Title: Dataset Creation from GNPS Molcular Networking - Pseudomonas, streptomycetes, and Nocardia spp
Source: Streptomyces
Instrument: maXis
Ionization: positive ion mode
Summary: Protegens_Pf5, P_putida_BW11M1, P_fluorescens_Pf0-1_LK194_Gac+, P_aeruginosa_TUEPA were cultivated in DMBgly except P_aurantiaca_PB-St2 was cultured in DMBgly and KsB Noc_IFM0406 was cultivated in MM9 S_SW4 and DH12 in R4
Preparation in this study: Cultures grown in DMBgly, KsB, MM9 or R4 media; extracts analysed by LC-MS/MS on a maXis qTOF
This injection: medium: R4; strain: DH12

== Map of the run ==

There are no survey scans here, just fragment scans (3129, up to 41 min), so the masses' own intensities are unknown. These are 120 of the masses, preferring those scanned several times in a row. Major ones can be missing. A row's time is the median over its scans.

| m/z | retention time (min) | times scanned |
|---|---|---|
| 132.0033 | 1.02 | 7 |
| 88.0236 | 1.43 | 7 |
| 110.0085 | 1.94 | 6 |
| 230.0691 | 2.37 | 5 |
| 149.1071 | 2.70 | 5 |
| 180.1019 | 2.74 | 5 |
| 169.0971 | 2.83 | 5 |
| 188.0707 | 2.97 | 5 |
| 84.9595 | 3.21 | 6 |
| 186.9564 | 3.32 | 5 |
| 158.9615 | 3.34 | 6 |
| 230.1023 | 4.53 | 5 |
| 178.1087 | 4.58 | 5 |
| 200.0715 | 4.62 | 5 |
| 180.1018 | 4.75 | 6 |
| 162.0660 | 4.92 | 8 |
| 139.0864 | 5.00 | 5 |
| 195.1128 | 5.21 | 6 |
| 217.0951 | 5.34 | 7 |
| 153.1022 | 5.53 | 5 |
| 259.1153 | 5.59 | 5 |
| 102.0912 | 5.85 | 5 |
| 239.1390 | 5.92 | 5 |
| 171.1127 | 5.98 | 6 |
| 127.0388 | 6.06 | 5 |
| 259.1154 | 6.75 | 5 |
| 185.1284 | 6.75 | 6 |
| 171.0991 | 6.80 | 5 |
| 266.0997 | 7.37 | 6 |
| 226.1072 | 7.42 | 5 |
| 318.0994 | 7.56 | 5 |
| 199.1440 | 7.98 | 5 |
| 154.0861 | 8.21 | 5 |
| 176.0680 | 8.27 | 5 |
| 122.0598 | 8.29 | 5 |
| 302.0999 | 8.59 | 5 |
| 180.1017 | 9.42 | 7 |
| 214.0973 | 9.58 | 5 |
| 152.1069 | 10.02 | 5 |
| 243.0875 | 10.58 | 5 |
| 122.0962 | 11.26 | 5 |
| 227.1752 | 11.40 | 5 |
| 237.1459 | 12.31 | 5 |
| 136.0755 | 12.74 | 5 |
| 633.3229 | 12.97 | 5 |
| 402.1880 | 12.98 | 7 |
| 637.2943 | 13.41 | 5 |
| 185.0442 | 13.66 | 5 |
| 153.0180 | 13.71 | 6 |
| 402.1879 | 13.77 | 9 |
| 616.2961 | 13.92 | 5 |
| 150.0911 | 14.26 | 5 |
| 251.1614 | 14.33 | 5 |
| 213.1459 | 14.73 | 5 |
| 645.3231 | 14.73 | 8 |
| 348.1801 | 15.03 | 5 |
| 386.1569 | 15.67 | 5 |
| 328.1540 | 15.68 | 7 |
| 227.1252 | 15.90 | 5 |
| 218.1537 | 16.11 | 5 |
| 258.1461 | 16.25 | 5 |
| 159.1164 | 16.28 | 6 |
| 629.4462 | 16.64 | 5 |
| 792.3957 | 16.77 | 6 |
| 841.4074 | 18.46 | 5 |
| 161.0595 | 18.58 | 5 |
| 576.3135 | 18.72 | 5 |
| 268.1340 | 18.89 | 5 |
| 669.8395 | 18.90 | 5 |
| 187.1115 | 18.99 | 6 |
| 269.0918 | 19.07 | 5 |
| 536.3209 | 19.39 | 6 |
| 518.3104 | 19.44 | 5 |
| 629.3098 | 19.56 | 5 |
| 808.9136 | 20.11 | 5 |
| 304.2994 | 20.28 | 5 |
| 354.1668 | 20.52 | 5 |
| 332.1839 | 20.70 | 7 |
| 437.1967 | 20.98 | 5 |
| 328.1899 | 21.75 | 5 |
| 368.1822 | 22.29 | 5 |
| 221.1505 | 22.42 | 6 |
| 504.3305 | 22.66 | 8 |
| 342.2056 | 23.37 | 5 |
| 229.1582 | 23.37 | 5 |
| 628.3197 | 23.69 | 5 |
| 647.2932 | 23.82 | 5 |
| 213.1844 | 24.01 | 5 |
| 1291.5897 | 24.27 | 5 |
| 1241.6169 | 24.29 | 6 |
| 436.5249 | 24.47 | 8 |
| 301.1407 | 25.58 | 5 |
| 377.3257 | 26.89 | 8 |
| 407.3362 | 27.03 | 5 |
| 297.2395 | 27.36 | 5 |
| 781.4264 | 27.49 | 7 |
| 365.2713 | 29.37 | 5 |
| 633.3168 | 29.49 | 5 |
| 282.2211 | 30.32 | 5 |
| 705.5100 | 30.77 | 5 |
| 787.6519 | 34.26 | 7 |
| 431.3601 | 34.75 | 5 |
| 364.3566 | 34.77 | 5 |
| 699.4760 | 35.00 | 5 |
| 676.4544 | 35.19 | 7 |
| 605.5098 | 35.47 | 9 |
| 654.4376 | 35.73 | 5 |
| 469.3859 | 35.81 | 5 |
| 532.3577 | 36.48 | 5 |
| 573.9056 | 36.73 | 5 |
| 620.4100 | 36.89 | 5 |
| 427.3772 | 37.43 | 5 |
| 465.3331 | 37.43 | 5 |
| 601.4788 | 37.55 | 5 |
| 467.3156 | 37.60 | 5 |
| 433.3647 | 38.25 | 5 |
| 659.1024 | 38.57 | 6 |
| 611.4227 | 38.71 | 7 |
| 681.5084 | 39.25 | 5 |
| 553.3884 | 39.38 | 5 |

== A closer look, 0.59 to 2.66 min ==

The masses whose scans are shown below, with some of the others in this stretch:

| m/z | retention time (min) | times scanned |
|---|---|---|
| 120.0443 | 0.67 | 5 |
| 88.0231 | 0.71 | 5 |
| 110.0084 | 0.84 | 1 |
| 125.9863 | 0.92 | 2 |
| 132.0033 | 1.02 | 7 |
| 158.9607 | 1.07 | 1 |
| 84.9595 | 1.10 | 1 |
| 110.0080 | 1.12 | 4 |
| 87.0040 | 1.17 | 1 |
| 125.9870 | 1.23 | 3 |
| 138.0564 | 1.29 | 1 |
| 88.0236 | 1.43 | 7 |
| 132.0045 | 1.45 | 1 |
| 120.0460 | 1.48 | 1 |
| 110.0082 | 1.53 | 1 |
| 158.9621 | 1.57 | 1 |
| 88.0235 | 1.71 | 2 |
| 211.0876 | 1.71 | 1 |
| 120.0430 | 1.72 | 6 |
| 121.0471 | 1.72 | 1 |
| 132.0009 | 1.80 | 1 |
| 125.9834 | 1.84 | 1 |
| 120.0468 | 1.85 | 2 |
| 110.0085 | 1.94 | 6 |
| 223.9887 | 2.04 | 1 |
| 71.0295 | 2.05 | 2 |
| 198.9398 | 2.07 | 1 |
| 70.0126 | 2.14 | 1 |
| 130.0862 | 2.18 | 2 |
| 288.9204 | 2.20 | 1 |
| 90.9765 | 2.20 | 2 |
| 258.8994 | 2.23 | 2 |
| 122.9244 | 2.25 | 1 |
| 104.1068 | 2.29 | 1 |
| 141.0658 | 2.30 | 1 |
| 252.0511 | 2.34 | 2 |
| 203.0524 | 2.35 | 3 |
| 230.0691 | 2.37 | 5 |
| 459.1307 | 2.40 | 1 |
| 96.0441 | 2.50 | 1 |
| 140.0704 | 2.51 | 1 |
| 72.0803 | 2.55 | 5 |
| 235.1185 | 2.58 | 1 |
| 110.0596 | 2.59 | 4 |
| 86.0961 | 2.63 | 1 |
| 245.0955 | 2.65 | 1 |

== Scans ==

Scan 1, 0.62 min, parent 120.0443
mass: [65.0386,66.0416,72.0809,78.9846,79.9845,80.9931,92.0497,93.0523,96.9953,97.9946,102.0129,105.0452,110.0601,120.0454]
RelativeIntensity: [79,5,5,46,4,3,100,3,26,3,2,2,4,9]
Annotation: Composition C7H6NO+; not identified further.
Assigned peaks: m/z 65.0386 C5H5+ loss of C2HNO | m/z 92.0497 C6H6N+ loss of CO | m/z 120.0454 precursor

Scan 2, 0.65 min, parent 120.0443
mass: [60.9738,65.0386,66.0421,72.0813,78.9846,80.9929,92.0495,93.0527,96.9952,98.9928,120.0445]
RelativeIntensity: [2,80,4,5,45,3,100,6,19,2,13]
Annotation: Composition C7H6NO+; not identified further.
Assigned peaks: m/z 65.0386 C5H5+ loss of C2HNO | m/z 92.0495 C6H6N+ loss of CO | m/z 120.0445 precursor

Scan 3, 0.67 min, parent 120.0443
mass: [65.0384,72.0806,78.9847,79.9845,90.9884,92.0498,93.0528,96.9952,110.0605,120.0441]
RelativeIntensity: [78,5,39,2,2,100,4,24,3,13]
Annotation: Composition C7H6NO+; not identified further.
Assigned peaks: m/z 65.0384 C5H5+ loss of C2HNO | m/z 92.0498 C6H6N+ loss of CO | m/z 120.0441 precursor

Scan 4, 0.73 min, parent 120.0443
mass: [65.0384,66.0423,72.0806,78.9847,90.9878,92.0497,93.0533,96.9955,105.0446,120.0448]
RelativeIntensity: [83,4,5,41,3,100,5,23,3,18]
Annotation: Composition C7H6NO+; not identified further.
Assigned peaks: m/z 65.0384 C5H5+ loss of C2HNO | m/z 92.0497 C6H6N+ loss of CO | m/z 120.0448 precursor

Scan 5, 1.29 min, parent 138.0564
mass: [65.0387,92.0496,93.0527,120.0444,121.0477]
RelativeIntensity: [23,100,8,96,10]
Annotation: By mass alone: 92.0496 C6H6N+, 65.0387 C5H5+.

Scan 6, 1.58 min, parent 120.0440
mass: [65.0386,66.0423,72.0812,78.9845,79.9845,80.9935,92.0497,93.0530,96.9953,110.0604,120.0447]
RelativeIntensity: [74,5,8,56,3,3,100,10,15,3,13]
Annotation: Composition C7H6NO+; not identified further.
Assigned peaks: m/z 65.0386 C5H5+ loss of C2HNO | m/z 92.0497 C6H6N+ loss of CO | m/z 120.0447 precursor

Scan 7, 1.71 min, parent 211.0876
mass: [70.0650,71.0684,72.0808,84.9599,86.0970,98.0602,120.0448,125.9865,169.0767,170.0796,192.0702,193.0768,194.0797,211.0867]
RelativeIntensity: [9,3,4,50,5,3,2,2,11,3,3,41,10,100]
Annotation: C13H11N2O+; most likely C13H10N2O as [M+H]+. No structure assigned.

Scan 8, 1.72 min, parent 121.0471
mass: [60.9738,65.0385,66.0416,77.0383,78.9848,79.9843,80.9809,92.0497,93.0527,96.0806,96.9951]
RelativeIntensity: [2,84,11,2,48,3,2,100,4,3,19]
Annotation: Ion formula probably C7H6NO+. What was isolated is the M+1 isotope of that ion.

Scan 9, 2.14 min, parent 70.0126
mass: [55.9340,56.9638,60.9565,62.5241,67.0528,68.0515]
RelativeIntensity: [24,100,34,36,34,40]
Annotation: Reads as inorganic or metal-containing ion.

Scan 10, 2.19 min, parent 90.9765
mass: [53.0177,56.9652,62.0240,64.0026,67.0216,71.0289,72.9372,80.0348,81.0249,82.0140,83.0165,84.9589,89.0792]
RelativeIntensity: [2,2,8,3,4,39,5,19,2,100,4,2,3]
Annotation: Reads as salt cluster ion. A better scan would help confirm this.

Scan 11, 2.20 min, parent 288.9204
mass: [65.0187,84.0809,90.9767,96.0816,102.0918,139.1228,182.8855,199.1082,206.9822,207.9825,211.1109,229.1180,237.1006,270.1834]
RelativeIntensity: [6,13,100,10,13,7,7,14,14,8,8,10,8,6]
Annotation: By mass alone: 84.0809 C5H10N+.

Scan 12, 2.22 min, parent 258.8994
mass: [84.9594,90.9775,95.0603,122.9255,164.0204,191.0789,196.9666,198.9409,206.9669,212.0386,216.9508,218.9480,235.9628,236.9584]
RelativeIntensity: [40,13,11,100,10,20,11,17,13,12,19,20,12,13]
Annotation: Unknown.

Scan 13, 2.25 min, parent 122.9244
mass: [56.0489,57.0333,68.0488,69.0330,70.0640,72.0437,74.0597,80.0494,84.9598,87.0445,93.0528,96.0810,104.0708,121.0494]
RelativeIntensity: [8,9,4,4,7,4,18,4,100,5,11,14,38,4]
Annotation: No confident match or formula.

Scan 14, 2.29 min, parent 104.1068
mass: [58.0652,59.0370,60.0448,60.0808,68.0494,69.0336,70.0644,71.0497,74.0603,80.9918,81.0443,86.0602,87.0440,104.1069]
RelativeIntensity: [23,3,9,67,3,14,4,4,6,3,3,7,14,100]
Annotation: Composition C5H14NO+; not identified further.
Assigned peaks: m/z 58.0652 C3H8N+ loss of C2H6O | m/z 60.0448 C2H6NO+ loss of C3H8 | m/z 60.0808 C3H10N+ loss of C2H4O | m/z 70.0644 C4H8N+ | m/z 74.0603 C3H8NO+ loss of C2H6 | m/z 104.1069 precursor

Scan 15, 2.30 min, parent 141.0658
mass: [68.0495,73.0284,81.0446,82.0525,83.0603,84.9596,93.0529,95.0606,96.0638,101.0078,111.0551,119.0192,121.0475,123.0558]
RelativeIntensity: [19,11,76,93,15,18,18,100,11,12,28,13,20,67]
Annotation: C6H9N2O2+; most likely C6H8N2O2 as [M+H]+. No structure assigned.
Assigned peaks: m/z 68.0495 C4H6N+ loss of C2H3NO2 | m/z 73.0284 C3H5O2+ loss of C3H4N2 | m/z 81.0446 C4H5N2+ loss of C2H4O2 | m/z 83.0603 C4H7N2+ loss of C2H2O2 | m/z 95.0606 C5H7N2+ loss of CH2O2 | m/z 111.0551 C5H7N2O+ loss of CH2O | m/z 123.0558 C6H7N2O+ loss of H2O

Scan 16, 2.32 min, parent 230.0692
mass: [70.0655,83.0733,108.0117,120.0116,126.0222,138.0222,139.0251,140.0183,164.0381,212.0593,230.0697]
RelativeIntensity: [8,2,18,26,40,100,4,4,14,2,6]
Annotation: C6H15NO6S, seen as [M+H]+. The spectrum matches TES, O=S(=O)(O)CCNC(CO)(CO)CO (MSI level 2).
Assigned peaks: m/z 108.0117 C2H6NO2S+ | m/z 120.0116 C3H6NO2S+ | m/z 126.0222 C2H8NO3S+ | m/z 138.0222 C3H8NO3S+ loss of C3H8O3 | m/z 164.0381 C5H10NO3S+ | m/z 212.0593 C6H14NO5S+ loss of H2O | m/z 230.0697 precursor

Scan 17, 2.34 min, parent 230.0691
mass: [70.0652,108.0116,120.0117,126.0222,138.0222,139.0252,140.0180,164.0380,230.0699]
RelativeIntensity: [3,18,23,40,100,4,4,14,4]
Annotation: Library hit: TES; C6H15NO6S; [M+H]+; O=S(=O)(O)CCNC(CO)(CO)CO.
Assigned peaks: m/z 108.0116 C2H6NO2S+ | m/z 120.0117 C3H6NO2S+ | m/z 126.0222 C2H8NO3S+ | m/z 138.0222 C3H8NO3S+ loss of C3H8O3 | m/z 164.0380 C5H10NO3S+ | m/z 230.0699 precursor

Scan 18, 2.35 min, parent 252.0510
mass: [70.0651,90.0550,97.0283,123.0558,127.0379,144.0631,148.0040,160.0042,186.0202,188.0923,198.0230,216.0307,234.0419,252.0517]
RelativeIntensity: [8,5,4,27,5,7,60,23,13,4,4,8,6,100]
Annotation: Elutes with scan 16, and together they fit one molecule, C6H15NO6S, as [M+H]+ there and [M+Na]+ here. Likely TES, O=S(=O)(O)CCNC(CO)(CO)CO (C6H15NO6S, [M+Na]+). This ion alone may not settle the call.
Assigned peaks: m/z 70.0651 C4H8N+ | m/z 90.0550 C3H8NO2+ | m/z 97.0283 C5H5O2+ | m/z 144.0631 C4H11NNaO3+ | m/z 148.0040 C2H7NNaO3S+ | m/z 160.0042 C3H7NNaO3S+ loss of C3H8O3 | m/z 234.0419 C6H13NNaO5S+ loss of H2O | m/z 252.0517 precursor

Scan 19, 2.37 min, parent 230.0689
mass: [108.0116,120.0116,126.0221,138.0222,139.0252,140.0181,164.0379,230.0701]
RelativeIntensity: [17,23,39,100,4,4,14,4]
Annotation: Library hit: TES; C6H15NO6S; [M+H]+; O=S(=O)(O)CCNC(CO)(CO)CO.
Assigned peaks: m/z 108.0116 C2H6NO2S+ | m/z 120.0116 C3H6NO2S+ | m/z 126.0221 C2H8NO3S+ | m/z 138.0222 C3H8NO3S+ loss of C3H8O3 | m/z 164.0379 C5H10NO3S+ | m/z 230.0701 precursor

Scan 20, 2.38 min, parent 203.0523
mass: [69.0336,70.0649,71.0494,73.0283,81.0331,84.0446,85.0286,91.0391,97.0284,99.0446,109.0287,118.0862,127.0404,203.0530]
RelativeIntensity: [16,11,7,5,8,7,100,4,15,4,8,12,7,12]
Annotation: By mass alone: 84.0446 C4H6NO+, 71.0494 C4H7O+.

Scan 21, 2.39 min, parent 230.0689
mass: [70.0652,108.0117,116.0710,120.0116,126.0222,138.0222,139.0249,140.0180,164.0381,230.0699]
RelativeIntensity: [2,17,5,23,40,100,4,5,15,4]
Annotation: Neutral formula C6H15NO6S ([M+H]+); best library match TES, SMILES O=S(=O)(O)CCNC(CO)(CO)CO.
Assigned peaks: m/z 108.0117 C2H6NO2S+ | m/z 120.0116 C3H6NO2S+ | m/z 126.0222 C2H8NO3S+ | m/z 138.0222 C3H8NO3S+ loss of C3H8O3 | m/z 164.0381 C5H10NO3S+ | m/z 230.0699 precursor

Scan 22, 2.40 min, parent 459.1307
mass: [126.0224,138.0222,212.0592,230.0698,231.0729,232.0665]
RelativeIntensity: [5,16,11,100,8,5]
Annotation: Elutes with scan 16, and the two masses fit one molecule, C6H15NO6S, as [M+H]+ there and [2M+H]+ here. So this ion is probably C12H31N2O12S2+.
Assigned peaks: m/z 126.0224 C2H8NO3S+ | m/z 138.0222 C3H8NO3S+ | m/z 212.0592 C6H14NO5S+ | m/z 230.0698 C6H16NO6S+ | m/z 232.0665 C5H14NO9+

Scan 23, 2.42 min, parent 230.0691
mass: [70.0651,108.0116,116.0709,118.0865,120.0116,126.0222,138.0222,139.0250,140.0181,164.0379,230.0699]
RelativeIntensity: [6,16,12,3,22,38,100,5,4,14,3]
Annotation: Putatively TES (C6H15NO6S, [M+H]+): O=S(=O)(O)CCNC(CO)(CO)CO.
Assigned peaks: m/z 108.0116 C2H6NO2S+ | m/z 120.0116 C3H6NO2S+ | m/z 126.0222 C2H8NO3S+ | m/z 138.0222 C3H8NO3S+ loss of C3H8O3 | m/z 164.0379 C5H10NO3S+ | m/z 230.0699 precursor

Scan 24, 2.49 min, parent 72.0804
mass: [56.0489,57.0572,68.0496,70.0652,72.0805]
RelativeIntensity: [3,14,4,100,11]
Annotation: Ion formula probably C4H10N+.

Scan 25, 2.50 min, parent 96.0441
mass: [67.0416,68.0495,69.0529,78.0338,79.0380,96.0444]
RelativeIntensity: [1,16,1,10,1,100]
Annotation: C5H6NO+; most likely C5H5NO as [M+H]+. No structure assigned.
Assigned peaks: m/z 68.0495 C4H6N+ loss of CO | m/z 78.0338 C5H4N+ loss of H2O | m/z 96.0444 precursor
Structure candidates for C5H5NO [M+H]+, most likely first: 4-Pyridinol, O=c1cc[nH]cc1 28% | 3-hydroxypyridine, Oc1cccnc1 8% | something else 64%

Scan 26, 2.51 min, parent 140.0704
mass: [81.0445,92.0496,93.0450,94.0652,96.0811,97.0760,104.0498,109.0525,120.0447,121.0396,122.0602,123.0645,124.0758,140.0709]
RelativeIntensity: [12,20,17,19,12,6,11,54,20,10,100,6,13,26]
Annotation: C7H10NO2+; most likely C7H9NO2 as [M+H]+. No structure assigned.
Assigned peaks: m/z 92.0496 C6H6N+ loss of CH4O2 | m/z 94.0652 C6H8N+ loss of CH2O2 | m/z 96.0811 C6H10N+ loss of CO2 | m/z 104.0498 C7H6N+ loss of 2 H2O | m/z 109.0525 C6H7NO+• | m/z 122.0602 C7H8NO+ loss of H2O

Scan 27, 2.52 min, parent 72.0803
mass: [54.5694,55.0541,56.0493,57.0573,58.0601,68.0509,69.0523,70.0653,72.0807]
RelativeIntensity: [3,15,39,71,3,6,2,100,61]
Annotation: Composition C4H10N+; not identified further.
Assigned peaks: m/z 55.0541 C4H7+ loss of NH3 | m/z 56.0493 C3H6N+ loss of CH4 | m/z 72.0807 precursor

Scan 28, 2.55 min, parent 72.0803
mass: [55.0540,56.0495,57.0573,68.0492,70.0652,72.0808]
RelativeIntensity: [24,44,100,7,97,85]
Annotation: Composition C4H10N+; not identified further.
Assigned peaks: m/z 55.0540 C4H7+ loss of NH3 | m/z 56.0495 C3H6N+ loss of CH4 | m/z 72.0808 precursor

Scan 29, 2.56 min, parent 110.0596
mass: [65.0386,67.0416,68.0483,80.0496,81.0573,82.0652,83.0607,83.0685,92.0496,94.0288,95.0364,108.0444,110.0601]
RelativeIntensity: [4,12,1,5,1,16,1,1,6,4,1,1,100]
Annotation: C6H8NO+; most likely C6H7NO as [M+H]+. No structure assigned.
Assigned peaks: m/z 65.0386 C5H5+ loss of CH3NO | m/z 80.0496 C5H6N+ loss of CH2O | m/z 82.0652 C5H8N+ loss of CO | m/z 92.0496 C6H6N+ loss of H2O | m/z 94.0288 C5H4NO+ loss of CH4 | m/z 110.0601 precursor
Structure candidates for C6H7NO [M+H]+, most likely first: 3-Hydroxy-2-methylpyridine, Cc1ncccc1O 14% | 6-Methyl-3-hydroxypyridine, Cc1ccc(O)cn1 4% | something else 82%

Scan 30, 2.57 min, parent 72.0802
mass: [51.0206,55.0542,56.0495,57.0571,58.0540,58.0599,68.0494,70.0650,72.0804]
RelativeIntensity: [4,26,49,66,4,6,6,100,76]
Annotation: Composition C4H10N+; not identified further.
Assigned peaks: m/z 55.0542 C4H7+ loss of NH3 | m/z 56.0495 C3H6N+ loss of CH4 | m/z 72.0804 precursor

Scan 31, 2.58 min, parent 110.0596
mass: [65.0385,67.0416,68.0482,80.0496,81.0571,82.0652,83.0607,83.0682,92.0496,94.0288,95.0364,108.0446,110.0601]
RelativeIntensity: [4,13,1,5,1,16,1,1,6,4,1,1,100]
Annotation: C6H8NO+; most likely C6H7NO as [M+H]+. No structure assigned.
Assigned peaks: m/z 65.0385 C5H5+ loss of CH3NO | m/z 80.0496 C5H6N+ loss of CH2O | m/z 82.0652 C5H8N+ loss of CO | m/z 92.0496 C6H6N+ loss of H2O | m/z 94.0288 C5H4NO+ loss of CH4 | m/z 110.0601 precursor
Structure candidates for C6H7NO [M+H]+, most likely first: 3-Hydroxy-2-methylpyridine, Cc1ncccc1O 14% | 6-Methyl-3-hydroxypyridine, Cc1ccc(O)cn1 4% | something else 82%

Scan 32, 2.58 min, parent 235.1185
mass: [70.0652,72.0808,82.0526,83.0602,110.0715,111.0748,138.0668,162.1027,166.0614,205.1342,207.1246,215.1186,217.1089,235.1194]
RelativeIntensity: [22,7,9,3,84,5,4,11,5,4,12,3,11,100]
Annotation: Composition C11H15N4O2+; not identified further.
Assigned peaks: m/z 70.0652 C4H8N+ | m/z 72.0808 C4H10N+ | m/z 83.0602 C4H7N2+ | m/z 110.0715 C5H8N3+ | m/z 138.0668 C6H8N3O+ loss of C5H7NO | m/z 162.1027 C9H12N3+ loss of C2H3NO2 | m/z 166.0614 C7H8N3O2+ loss of C4H7N | m/z 207.1246 C10H15N4O+ loss of CO | m/z 217.1089 C11H13N4O+ loss of H2O | m/z 235.1194 precursor

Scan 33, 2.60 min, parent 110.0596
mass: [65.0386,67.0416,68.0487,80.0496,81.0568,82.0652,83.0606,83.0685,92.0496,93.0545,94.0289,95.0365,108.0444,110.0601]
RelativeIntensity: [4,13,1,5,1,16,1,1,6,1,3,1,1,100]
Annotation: C6H8NO+; most likely C6H7NO as [M+H]+. No structure assigned.
Assigned peaks: m/z 65.0386 C5H5+ loss of CH3NO | m/z 68.0487 C4H6N+ loss of C2H2O | m/z 80.0496 C5H6N+ loss of CH2O | m/z 82.0652 C5H8N+ loss of CO | m/z 92.0496 C6H6N+ loss of H2O | m/z 94.0289 C5H4NO+ loss of CH4 | m/z 110.0601 precursor
Structure candidates for C6H7NO [M+H]+, most likely first: 3-Hydroxy-2-methylpyridine, Cc1ncccc1O 14% | 6-Methyl-3-hydroxypyridine, Cc1ccc(O)cn1 4% | something else 82%

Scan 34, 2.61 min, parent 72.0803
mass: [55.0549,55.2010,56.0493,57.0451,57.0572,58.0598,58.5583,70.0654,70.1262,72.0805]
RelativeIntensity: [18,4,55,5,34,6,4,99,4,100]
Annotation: Composition C4H10N+; not identified further.
Assigned peaks: m/z 55.0549 C4H7+ loss of NH3 | m/z 56.0493 C3H6N+ loss of CH4 | m/z 72.0805 precursor

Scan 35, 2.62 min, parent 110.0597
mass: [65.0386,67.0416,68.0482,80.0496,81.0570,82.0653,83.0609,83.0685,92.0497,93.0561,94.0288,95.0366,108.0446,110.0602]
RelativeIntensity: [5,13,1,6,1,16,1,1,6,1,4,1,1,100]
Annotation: Composition C6H8NO+; not identified further.
Assigned peaks: m/z 65.0386 C5H5+ loss of CH3NO | m/z 80.0496 C5H6N+ loss of CH2O | m/z 82.0653 C5H8N+ loss of CO | m/z 92.0497 C6H6N+ loss of H2O | m/z 94.0288 C5H4NO+ loss of CH4 | m/z 110.0602 precursor

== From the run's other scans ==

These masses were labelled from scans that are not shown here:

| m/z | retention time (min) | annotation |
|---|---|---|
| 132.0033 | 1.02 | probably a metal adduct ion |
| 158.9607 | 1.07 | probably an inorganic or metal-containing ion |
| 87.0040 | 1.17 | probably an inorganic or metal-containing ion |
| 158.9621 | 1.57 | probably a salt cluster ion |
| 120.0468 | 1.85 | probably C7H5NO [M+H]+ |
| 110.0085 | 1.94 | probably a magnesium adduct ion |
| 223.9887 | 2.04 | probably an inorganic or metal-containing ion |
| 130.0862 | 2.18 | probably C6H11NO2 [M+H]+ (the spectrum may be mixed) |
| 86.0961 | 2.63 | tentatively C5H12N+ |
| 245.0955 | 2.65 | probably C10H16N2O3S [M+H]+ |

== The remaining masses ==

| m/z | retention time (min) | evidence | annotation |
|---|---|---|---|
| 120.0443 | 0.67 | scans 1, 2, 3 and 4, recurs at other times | C7H6NO+ (perhaps background, or a peak's tail) |
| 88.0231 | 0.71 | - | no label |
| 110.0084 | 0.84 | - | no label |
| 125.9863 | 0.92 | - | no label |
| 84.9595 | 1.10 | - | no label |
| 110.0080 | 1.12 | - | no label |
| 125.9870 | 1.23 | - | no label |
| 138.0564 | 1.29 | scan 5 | no label |
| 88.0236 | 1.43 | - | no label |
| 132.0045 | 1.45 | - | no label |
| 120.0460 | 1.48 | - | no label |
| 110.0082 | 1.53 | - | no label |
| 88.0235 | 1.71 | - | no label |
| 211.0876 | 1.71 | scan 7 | probably C13H10N2O [M+H]+ |
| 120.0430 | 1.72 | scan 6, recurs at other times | C7H6NO+ (perhaps background, or a peak's tail) |
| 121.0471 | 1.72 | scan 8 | perhaps an isotope peak of C7H6NO+ |
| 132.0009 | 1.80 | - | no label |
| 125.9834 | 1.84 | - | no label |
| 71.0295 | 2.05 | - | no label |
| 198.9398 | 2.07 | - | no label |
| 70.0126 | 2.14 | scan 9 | probably an inorganic or metal-containing ion |
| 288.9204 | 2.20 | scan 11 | no label |
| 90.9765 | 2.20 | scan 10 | probably a salt cluster ion |
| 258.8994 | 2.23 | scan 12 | no label |
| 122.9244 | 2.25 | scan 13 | no label |
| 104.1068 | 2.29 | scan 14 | C5H14NO+ |
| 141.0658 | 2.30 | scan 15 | probably C6H8N2O2 [M+H]+ |
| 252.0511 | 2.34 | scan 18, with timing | probably [M+Na]+ of the molecule that gives 230.0691 (putatively TES), usually a lab contaminant |
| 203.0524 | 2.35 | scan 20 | no label |
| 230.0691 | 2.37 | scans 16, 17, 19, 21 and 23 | putatively TES, C6H15NO6S [M+H]+, usually a lab contaminant |
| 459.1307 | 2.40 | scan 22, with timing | probably [2M+H]+ of the molecule that gives 230.0691 (putatively TES), usually a lab contaminant |
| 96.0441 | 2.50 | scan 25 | probably C5H5NO [M+H]+ |
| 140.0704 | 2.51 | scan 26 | probably C7H9NO2 [M+H]+ |
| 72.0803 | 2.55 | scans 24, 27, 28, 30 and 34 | tentatively C4H10N+ |
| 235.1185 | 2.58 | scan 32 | C11H15N4O2+ |
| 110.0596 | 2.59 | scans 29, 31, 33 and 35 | probably C6H7NO [M+H]+ |

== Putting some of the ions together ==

- At 2.37 min, 3 masses probably come from one molecule, putatively TES (C6H15NO6S), usually a lab contaminant: 230.0691 [M+H]+, 252.0511 [M+Na]+ and 459.1307 [2M+H]+.